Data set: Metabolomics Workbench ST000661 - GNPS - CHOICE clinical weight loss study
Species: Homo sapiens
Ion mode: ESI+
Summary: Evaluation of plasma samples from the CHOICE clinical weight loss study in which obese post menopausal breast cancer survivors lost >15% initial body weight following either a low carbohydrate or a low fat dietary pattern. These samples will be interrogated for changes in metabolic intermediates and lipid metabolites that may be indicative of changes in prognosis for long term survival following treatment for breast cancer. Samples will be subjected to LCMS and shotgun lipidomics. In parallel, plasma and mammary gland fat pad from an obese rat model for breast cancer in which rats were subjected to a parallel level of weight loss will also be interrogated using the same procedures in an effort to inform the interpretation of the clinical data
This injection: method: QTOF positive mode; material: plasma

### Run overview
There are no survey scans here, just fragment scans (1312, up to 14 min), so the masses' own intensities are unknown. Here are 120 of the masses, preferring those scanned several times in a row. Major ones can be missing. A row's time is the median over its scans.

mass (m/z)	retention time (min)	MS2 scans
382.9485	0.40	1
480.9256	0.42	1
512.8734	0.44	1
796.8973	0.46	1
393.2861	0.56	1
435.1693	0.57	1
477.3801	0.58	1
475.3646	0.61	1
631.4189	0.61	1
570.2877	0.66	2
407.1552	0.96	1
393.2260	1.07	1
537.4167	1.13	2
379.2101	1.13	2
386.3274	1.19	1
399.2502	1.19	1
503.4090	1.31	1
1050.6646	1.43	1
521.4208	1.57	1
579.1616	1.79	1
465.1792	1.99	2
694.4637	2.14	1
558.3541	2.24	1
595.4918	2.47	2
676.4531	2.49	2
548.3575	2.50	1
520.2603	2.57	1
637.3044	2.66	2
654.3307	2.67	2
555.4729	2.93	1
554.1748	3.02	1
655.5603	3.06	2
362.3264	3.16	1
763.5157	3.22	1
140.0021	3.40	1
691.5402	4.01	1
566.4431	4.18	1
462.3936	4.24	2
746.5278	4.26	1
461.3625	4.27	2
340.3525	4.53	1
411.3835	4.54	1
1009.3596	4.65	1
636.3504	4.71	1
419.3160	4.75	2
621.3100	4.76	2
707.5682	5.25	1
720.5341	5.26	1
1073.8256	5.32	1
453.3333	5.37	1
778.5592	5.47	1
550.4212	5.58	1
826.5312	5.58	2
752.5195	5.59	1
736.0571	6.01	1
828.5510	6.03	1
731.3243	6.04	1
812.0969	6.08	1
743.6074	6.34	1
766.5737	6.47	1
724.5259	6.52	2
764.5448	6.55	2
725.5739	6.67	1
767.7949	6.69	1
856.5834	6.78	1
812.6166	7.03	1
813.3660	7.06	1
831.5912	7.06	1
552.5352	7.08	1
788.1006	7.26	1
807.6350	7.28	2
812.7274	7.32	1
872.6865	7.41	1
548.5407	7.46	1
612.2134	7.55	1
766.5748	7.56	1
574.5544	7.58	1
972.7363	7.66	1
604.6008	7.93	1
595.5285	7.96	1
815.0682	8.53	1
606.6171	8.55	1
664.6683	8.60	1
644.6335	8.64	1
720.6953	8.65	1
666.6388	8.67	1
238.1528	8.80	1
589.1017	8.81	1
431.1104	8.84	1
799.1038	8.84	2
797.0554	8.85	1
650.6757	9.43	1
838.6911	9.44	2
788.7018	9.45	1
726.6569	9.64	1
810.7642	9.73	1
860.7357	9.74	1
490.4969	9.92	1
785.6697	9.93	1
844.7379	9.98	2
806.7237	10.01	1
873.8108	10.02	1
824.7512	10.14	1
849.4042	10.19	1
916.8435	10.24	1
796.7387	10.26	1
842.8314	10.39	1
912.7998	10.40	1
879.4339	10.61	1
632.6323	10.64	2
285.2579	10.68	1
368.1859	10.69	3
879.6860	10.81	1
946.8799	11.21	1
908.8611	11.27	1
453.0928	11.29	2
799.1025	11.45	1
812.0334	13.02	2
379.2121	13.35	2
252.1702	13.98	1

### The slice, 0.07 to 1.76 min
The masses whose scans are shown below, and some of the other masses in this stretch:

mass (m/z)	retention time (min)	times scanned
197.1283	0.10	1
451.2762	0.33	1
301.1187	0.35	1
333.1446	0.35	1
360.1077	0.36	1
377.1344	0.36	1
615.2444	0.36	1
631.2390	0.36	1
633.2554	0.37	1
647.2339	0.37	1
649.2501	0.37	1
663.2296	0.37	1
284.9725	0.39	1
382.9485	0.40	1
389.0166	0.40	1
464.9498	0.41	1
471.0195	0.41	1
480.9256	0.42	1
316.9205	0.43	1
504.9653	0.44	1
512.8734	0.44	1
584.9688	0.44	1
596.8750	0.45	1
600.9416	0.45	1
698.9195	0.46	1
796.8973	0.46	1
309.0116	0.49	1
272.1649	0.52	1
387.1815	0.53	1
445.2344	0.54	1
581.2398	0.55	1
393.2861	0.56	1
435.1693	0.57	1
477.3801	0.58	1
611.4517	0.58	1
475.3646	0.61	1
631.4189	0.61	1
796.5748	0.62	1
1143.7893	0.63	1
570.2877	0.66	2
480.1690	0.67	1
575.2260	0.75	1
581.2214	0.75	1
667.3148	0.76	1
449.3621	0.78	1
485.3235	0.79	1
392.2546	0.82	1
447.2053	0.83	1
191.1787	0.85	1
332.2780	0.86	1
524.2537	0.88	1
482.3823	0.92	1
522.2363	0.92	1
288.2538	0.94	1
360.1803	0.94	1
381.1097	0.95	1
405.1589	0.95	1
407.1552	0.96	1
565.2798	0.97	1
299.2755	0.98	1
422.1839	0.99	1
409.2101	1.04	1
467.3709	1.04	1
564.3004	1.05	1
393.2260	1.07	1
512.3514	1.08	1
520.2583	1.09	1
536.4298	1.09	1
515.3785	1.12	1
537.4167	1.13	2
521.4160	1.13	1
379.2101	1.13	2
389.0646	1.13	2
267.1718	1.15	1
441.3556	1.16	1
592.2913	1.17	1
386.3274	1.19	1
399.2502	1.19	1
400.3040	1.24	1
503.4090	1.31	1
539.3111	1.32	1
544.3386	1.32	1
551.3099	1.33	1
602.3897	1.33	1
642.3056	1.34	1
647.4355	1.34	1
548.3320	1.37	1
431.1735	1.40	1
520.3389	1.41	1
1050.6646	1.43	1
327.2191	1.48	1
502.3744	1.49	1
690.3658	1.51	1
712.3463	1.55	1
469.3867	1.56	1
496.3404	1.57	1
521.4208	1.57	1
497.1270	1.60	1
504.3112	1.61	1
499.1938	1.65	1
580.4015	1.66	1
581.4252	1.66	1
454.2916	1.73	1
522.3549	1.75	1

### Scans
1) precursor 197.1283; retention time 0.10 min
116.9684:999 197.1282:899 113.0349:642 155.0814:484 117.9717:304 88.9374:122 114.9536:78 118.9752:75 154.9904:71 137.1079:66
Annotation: Ion formula probably C10H17N2O2+. Another ion of the same compound would help confirm this.

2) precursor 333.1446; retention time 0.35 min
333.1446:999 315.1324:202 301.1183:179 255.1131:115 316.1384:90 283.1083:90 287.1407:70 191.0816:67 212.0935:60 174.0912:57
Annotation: Ion formula probably C17H21N2O5+. May be an in-source fragment. Estimated probability 0.78.
Annotated peaks: 174.0912 = C11H12NO+; 191.0816 = C10H11N2O2+; 255.1131 = C15H15N2O2+; 283.1083 = C16H15N2O3+; 287.1407 = C16H19N2O3+; 301.1183 = C16H17N2O4+; 333.1446 = C17H21N2O5+ (precursor)

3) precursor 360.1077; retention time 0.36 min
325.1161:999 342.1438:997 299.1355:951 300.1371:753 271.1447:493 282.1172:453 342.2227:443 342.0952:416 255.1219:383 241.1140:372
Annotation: Ion formula probably C18H18NO7+. A better scan would help confirm this. Some main peaks are unassigned, so the spectrum may be mixed.

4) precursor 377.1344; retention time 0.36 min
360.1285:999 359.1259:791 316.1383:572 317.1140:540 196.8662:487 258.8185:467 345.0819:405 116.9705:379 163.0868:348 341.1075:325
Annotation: Precursor loses H2O to 359.1259, C2H4O2 to 317.1140.

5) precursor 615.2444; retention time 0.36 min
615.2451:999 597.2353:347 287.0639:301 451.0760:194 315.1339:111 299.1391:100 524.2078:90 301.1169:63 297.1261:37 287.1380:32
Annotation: Ion C33H35N4O8+, likely [M+H]+ of C33H34N4O8; structure open. Estimated probability 0.84.
Chance of each structure for C33H34N4O8 [M+H]+: COc1cc(-c2ccc(N3CCCN(c4ccc(-c5cc(OC)c(C(=O)O)c(OC)c5)cn4)CC3)nc2)cc(OC)c1C(=O)O: 0.44; CCC1(O)c2cc3[nH]c4c(c5[nH]c(cc6nc(cc(n2)C1(C)O)C(C=O)=C6C)C(C)C5CCC(=O)OC)C(=O)OC(=O)c4c3C: 0.04; C=CC1=C(C)C(=Cc2[nH]c(C=c3[nH]c(=CC4=NC(=O)C(C)C4=CC(=O)O)c(C)c3CCC(=O)O)c(CCC(=O)O)c2C)NC1=O (in silico): 0.04; not listed: 0.48
Annotated peaks: 297.1261 = C20H15N3+•; 299.1391 = C17H19N2O3+; 301.1169 = C13H19NO7+•; 315.1339 = C17H19N2O4+; 524.2078 = C32H30NO6+; 597.2353 = C33H33N4O7+; 615.2451 = C33H35N4O8+ (precursor)

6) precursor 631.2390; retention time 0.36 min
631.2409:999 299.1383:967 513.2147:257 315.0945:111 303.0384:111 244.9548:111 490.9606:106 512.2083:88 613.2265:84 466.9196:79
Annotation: Ion C33H35N4O9+, likely [M+H]+ of C33H34N4O9; structure open. Estimated probability 0.88. Class: Tetrapyrroles and derivatives.
Chance of each structure for C33H34N4O9 [M+H]+: Cc1c(C=C2NC(=O)C(C3CO3)=C2C(=O)O)[nH]c(CC2=C(CCC(=O)O)C3(C)CC=C4C(=CC3=N2)NC(=O)C4C)c1CCC(=O)O (in silico): 0.11; CC(=O)C1=C(C)C(=O)NC1=Cc1[nH]c(C=C2N=C(C=C3NC(=O)C(CC(=O)O)=C3C)C(C)=C2CCC(=O)O)c(CCC(=O)O)c1C (in silico): 0.03; not listed: 0.86
Annotated peaks: 299.1383 = C17H19N2O3+; 303.0384 = C14H9NO7+•; 315.0945 = C11H15N4O7+; 512.2083 = C31H30NO6+; 631.2409 = C33H35N4O9+ (precursor)

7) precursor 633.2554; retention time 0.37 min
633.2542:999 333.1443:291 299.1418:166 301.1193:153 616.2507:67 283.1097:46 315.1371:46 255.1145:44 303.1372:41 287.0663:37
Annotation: Ion C33H37N4O9+, likely [M+H]+ of C33H36N4O9; structure open. Estimated probability 0.89. Class: Tetrapyrroles and derivatives.
Annotated peaks: 255.1145 = C15H15N2O2+; 283.1097 = C16H15N2O3+; 287.0663 = C14H11N2O5+; 299.1418 = C20H17N3+•; 301.1193 = C16H17N2O4+; 333.1443 = C17H21N2O5+; 616.2507 = C33H36N4O8+•; 633.2542 = C33H37N4O9+ (precursor)

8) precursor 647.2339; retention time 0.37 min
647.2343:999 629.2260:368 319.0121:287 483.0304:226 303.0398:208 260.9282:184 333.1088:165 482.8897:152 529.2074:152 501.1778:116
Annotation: Precursor loses H2O to 629.2260, C6H10O4 to 501.1778.

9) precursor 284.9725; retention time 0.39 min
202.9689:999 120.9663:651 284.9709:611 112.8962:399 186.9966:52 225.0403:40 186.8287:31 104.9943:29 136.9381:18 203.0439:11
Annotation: Reads as inorganic or metal-containing ion. Estimated probability 0.80.

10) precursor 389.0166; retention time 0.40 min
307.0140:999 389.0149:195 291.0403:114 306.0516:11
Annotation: Ion formula probably C16H12F2KN2O3S+. Another ion of the same compound would help confirm this.

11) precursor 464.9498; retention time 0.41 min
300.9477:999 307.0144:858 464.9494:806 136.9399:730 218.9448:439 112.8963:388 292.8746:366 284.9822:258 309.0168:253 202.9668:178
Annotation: Reads as inorganic or metal-containing ion. Estimated probability 0.80.

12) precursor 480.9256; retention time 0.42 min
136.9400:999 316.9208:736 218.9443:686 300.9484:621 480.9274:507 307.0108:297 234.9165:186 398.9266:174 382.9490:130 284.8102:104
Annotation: Reads as inorganic or metal-containing ion. Estimated probability 0.80.

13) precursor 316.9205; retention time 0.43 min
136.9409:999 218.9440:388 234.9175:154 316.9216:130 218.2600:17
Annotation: Probably not a sample metabolite as such: salt cluster ion, C4H9O8PNaK2+. Estimated probability 0.97.

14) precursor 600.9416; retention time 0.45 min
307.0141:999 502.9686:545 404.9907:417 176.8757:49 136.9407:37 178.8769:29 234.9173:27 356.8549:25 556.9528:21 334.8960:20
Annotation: Reads as inorganic or metal-containing ion. Estimated probability 0.65.

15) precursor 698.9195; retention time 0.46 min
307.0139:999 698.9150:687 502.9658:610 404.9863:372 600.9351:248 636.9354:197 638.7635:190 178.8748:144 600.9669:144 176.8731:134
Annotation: Reads as inorganic or metal-containing ion. Estimated probability 0.65.

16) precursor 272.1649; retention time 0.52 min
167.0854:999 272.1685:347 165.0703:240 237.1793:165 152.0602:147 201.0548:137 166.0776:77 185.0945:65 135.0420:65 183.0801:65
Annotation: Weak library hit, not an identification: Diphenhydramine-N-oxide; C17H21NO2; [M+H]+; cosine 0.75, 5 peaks. Formula candidates: C17H22NO2+ 0.55. The first would be C17H21NO2 as [M+H]+. Assuming C17H22NO2+: assigned ions: 183.0801 C13H11O+, 167.0854 C13H11+.

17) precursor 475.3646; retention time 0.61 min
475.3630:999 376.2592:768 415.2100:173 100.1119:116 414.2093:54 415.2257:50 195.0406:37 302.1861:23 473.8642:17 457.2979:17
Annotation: Formula candidates: C27H47N4O3+ 0.59. The first would be C27H46N4O3 as [M+H]+. Assuming C27H47N4O3+: fragments: 376.2592 C21H34N3O3+, 100.1119 C6H14N+.

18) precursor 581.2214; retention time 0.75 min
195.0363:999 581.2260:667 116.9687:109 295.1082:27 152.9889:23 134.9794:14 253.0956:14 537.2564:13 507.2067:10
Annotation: Formula candidates: C31H32F3N4O2S+ 0.13.

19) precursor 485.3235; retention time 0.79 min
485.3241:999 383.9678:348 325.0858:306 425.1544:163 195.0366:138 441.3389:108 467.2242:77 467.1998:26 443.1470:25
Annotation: Ion formula probably C28H46NaO5+. Another ion of the same compound would help confirm this.

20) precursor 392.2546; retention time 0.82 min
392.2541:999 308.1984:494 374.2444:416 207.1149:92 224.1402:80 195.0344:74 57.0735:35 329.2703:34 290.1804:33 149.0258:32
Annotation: Ion C21H34N3O4+, likely [M+H]+ of C21H33N3O4; structure open. Estimated probability 0.72.
Chance of each structure for C21H33N3O4 [M+H]+: CC(C)(C)C(=O)Nc1cc(NC(=O)C(C)(C)C)c(O)c(NC(=O)C(C)(C)C)c1 (in silico): 0.19; not listed: 0.81
Annotated peaks: 224.1402 = C11H18N3O2+; 308.1984 = C16H26N3O3+; 374.2444 = C21H32N3O3+; 392.2541 = C21H34N3O4+ (precursor)

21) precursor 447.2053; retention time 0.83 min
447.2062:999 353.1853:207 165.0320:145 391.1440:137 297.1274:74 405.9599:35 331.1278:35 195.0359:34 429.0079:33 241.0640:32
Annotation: Formula candidates: C22H31N4O4S+ 0.17. Precursor loses C4H8 to 391.1440.

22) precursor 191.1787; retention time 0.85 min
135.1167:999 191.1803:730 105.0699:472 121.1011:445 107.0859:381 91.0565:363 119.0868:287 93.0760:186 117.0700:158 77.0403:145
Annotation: Ion formula C14H23+; adduct and structure open. A better scan would help confirm this. Estimated probability 0.97.
Annotated peaks: 105.0699 = C8H9+; 107.0859 = C8H11+; 121.1011 = C9H13+; 135.1167 = C10H15+; 191.1803 = C14H23+ (precursor)

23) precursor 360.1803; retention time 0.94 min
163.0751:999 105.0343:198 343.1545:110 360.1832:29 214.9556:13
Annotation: Tentatively Di(propylene glycol) dibenzoate, CC(COCC(C)OC(=O)c1ccccc1)OC(=O)c1ccccc1 or a related isomer (C20H22O5, [M+NH4]+). Estimated probability 0.64.
Chance of each structure for C20H22O5 [M+NH4]+: Di(propylene glycol) dibenzoate, CC(COCC(C)OC(=O)c1ccccc1)OC(=O)c1ccccc1: 0.29; 2-(2-benzoyloxypropoxy)propyl benzoate, CC(COC(=O)c1ccccc1)OCC(C)OC(=O)c1ccccc1: 0.10; 2-(1-benzoyloxypropan-2-yloxy)propyl benzoate, CC(COC(=O)c1ccccc1)OC(C)COC(=O)c1ccccc1: 0.08; 3-(3-benzoyloxypropoxy)propyl benzoate, O=C(OCCCOCCCOC(=O)c1ccccc1)c1ccccc1: 0.07; not listed: 0.46
Annotated peaks: 105.0343 = C7H5O+; 163.0751 = C10H11O2+; 343.1545 = C20H23O5+; 360.1832 = C20H26NO5+ (precursor)

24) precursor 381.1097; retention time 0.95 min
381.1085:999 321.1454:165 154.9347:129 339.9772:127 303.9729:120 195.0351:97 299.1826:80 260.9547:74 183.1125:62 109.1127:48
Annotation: Comes out with scan 23, and together they fit one molecule, C20H22O5, as [M+NH4]+ there and [M+K]+ here. The ion is then C20H22KO5+.

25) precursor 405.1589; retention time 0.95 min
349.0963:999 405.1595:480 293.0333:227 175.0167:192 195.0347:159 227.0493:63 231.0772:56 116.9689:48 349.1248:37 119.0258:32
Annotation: Formula candidates: C19H25N4O4S+ 0.48. Precursor loses C4H8 to 349.0963.

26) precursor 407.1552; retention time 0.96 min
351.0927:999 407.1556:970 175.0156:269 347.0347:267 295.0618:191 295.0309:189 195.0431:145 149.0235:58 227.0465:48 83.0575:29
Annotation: Formula candidates: C18H23N4O7+ 0.12. Precursor loses C4H8 to 351.0927.

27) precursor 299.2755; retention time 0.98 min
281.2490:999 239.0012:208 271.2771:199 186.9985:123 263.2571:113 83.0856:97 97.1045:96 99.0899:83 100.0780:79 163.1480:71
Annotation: Low-mass fragments fit 83.0856 C6H11+.

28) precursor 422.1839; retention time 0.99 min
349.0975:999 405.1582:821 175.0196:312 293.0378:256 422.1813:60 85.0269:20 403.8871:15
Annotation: Formula candidates: C24H28ClF3N+ 0.17. Precursor loses NH3 to 405.1582.

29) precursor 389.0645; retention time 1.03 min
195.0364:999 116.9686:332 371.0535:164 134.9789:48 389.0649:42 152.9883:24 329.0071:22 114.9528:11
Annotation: Possibly a dimer of the ion at 195.0364. Precursor loses H2O to 371.0535.

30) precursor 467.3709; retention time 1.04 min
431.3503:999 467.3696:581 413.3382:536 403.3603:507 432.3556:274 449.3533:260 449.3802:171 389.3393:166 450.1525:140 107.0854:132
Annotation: Precursor loses 2 H2O to 431.3503. Low-mass fragments fit 107.0854 C8H11+.

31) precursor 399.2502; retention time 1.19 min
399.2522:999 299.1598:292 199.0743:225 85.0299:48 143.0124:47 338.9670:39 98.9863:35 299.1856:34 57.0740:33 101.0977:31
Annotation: Ion formula C18H40O7P+; adduct and structure open. A better scan would help confirm this.

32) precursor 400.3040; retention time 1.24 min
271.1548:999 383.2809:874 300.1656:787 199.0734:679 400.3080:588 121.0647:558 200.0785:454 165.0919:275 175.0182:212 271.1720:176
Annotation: Tentatively Triton X-45(n=4), CC(C)(C)CC(C)(C)c1ccc(OCCOCCOCCOCCO)cc1 (C22H38O5, [M+NH4]+). Estimated probability 0.59.
Chance of each structure for C22H38O5 [M+NH4]+: Triton X-45(n=4), CC(C)(C)CC(C)(C)c1ccc(OCCOCCOCCOCCO)cc1: 0.59; not listed: 0.41
Annotated peaks: 121.0647 = C8H9O+; 165.0919 = C10H13O2+; 271.1548 = C14H23O5+; 383.2809 = C22H39O5+; 400.3080 = C22H42NO5+ (precursor)

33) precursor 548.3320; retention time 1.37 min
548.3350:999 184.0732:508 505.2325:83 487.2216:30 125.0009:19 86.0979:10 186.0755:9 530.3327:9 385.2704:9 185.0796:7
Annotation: Ion formula probably C27H51NO8P+. Estimated probability 0.82.
Annotated peaks: 184.0732 = C5H15NO4P+; 548.3350 = C27H51NO8P+ (precursor)

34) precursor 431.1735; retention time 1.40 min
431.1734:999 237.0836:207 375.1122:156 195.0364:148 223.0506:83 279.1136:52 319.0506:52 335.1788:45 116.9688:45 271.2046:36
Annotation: Precursor loses C4H8 to 375.1122.

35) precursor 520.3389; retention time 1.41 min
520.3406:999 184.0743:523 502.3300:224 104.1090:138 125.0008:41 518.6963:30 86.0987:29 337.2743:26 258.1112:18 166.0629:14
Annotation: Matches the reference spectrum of LPC 18:2: C26H50NO7P, ion [M+H]+. Belongs to lysophosphatidylcholine.
Annotated peaks: 125.0008 = C2H6O4P+; 184.0743 = C5H15NO4P+; 258.1112 = C8H21NO6P+; 337.2743 = C21H37O3+; 502.3300 = C26H49NO6P+; 520.3406 = C26H51NO7P+ (precursor)

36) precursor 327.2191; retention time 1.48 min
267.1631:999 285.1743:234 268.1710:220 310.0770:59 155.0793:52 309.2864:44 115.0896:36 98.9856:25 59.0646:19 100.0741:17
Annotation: Formula candidates: C18H32ClN2O+ 0.11.

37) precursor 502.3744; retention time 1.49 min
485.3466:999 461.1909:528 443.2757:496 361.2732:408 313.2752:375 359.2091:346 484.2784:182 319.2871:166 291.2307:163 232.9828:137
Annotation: Tentatively CCCCCCCCCc1ccc(OCCOCCOCCOCCOCCOCCO)cc1 (C27H48O7, [M+NH4]+).

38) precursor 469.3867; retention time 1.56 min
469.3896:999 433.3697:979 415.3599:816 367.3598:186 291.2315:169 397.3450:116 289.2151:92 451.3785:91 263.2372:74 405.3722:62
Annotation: Formula candidates: C28H53O5+ 0.83. The first would be C28H52O5 as [M+H]+. Assuming C28H53O5+: fragments: 451.3785 C28H51O4+, 433.3697 C28H49O3+, 415.3599 C28H47O2+, 405.3722 C27H49O2+, 263.2372 C18H31O+.

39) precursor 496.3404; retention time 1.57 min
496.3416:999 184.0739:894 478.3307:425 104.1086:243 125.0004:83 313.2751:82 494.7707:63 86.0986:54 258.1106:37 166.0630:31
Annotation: Level 3: LPC 16:0 | C24H50NO7P | [M+H]+.
Annotated peaks: 125.0004 = C2H6O4P+; 184.0739 = C5H15NO4P+; 258.1106 = C8H21NO6P+; 313.2751 = C19H37O3+; 478.3307 = C24H49NO6P+; 496.3416 = C24H51NO7P+ (precursor)

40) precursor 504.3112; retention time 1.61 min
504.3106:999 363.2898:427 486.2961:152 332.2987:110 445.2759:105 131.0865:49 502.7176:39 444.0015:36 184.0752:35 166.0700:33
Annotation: Ion formula probably C25H47NO7P+. Estimated probability 0.74. Class: Glycerophospholipids.
Annotated peaks: 131.0865 = C10H11+; 184.0752 = C12H10NO+; 363.2898 = C23H39O3+; 504.3106 = C25H47NO7P+ (precursor)

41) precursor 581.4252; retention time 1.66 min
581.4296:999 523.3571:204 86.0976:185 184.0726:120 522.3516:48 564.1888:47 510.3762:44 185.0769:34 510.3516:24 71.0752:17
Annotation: Ion formula probably C29H62N2O7P+. A better scan would help confirm this.

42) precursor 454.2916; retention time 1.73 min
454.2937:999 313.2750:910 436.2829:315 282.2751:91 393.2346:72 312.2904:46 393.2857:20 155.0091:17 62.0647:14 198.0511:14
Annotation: lysophosphatidylethanolamine; LPE 16:0; C21H44NO7P; [M+H]+.
Annotated peaks: 312.2904 = C19H38NO2+; 313.2750 = C19H37O3+; 436.2829 = C21H43NO6P+; 454.2937 = C21H45NO7P+ (precursor)

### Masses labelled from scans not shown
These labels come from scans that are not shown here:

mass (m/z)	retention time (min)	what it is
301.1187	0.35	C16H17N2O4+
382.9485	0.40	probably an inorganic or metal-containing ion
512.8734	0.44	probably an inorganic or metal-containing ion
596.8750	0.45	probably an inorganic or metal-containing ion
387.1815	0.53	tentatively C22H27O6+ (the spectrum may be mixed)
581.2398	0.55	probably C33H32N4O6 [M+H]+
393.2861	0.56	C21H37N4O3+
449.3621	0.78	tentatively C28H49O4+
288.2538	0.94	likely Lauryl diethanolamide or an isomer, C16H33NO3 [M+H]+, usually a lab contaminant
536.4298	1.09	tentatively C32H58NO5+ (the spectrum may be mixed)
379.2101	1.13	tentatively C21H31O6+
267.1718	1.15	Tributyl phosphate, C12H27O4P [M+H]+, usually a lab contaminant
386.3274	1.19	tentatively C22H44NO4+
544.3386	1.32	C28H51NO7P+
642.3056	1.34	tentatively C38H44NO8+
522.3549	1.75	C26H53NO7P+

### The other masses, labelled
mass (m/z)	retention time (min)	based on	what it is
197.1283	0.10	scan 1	tentatively C10H17N2O2+
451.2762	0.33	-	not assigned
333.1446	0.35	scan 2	tentatively C17H21N2O5+
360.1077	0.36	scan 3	tentatively C18H18NO7+ (the spectrum may be mixed)
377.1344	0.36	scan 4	not assigned
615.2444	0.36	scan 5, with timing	probably [M+H-H2O]+ of the molecule that gives 633.2554 (C33H36N4O9)
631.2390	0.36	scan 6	probably C33H34N4O9 [M+H]+
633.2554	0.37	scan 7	probably C33H36N4O9 [M+H]+
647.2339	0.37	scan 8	not assigned
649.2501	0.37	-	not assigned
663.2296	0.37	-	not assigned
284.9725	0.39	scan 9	probably an inorganic or metal-containing ion
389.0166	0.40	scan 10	tentatively C16H12F2KN2O3S+
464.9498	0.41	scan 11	probably an inorganic or metal-containing ion
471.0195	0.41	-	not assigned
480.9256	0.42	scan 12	probably an inorganic or metal-containing ion
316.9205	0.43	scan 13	probably a salt cluster ion
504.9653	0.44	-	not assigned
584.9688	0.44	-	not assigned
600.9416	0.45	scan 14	probably an inorganic or metal-containing ion
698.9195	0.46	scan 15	probably an inorganic or metal-containing ion
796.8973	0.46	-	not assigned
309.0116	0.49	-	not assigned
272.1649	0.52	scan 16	not assigned
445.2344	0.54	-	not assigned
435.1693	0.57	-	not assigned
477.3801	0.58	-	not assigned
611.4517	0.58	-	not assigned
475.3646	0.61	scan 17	not assigned
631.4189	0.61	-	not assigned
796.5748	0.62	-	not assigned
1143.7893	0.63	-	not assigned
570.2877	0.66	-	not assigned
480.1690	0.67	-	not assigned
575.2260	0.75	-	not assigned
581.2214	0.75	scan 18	not assigned
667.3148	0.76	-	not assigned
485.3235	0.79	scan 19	tentatively C28H46NaO5+
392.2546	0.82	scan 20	probably C21H33N3O4 [M+H]+
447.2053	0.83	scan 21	not assigned
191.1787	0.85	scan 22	probably C14H23+
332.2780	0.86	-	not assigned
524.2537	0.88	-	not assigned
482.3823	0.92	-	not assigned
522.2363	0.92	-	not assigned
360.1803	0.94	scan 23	tentatively Di(propylene glycol) dibenzoate or an isomer, C20H22O5 [M+NH4]+, usually a lab contaminant
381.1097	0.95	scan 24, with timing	probably [M+K]+ of the molecule that gives 360.1803 (tentatively Di(propylene glycol) dibenzoate or an isomer), usually a lab contaminant
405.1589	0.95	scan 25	not assigned
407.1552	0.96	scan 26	not assigned
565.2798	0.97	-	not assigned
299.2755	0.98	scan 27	not assigned
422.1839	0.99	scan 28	not assigned
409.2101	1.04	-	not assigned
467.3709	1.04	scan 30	not assigned
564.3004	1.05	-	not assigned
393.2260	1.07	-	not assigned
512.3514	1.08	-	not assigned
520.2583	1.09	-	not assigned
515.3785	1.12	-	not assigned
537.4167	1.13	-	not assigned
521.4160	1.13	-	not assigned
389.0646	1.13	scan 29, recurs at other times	not assigned (perhaps background, or a peak's tail)
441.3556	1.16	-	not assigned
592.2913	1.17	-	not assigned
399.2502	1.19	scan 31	probably C18H40O7P+
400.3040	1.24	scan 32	tentatively Triton X-45(n=4), C22H38O5 [M+NH4]+, usually a lab contaminant
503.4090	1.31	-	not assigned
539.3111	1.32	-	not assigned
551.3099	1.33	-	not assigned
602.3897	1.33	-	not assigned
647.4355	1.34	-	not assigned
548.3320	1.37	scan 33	tentatively C27H51NO8P+
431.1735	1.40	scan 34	not assigned
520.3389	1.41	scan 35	putatively LPC 18:2, C26H50NO7P [M+H]+
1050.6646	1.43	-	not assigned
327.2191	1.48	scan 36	not assigned
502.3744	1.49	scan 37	tentatively CCCCCCCCCc1ccc(OCCOCCOCCOCCOCCOCCO)cc1, C27H48O7 [M+NH4]+, usually a lab contaminant
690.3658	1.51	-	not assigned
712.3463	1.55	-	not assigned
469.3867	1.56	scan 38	not assigned
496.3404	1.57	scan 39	LPC 16:0, C24H50NO7P [M+H]+
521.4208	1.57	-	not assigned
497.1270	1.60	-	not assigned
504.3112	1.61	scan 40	tentatively C25H47NO7P+
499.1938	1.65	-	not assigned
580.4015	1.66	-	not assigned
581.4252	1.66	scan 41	tentatively C29H62N2O7P+
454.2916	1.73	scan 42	LPE 16:0, C21H44NO7P [M+H]+

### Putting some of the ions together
- At 0.37 min, 2 masses probably come from one molecule, C33H36N4O9: 633.2554 [M+H]+ and 615.2444 [M+H-H2O]+.
- At 0.94 min, 2 masses probably come from one molecule, tentatively Di(propylene glycol) dibenzoate or an isomer (C20H22O5), usually a lab contaminant: 360.1803 [M+NH4]+ and 381.1097 [M+K]+.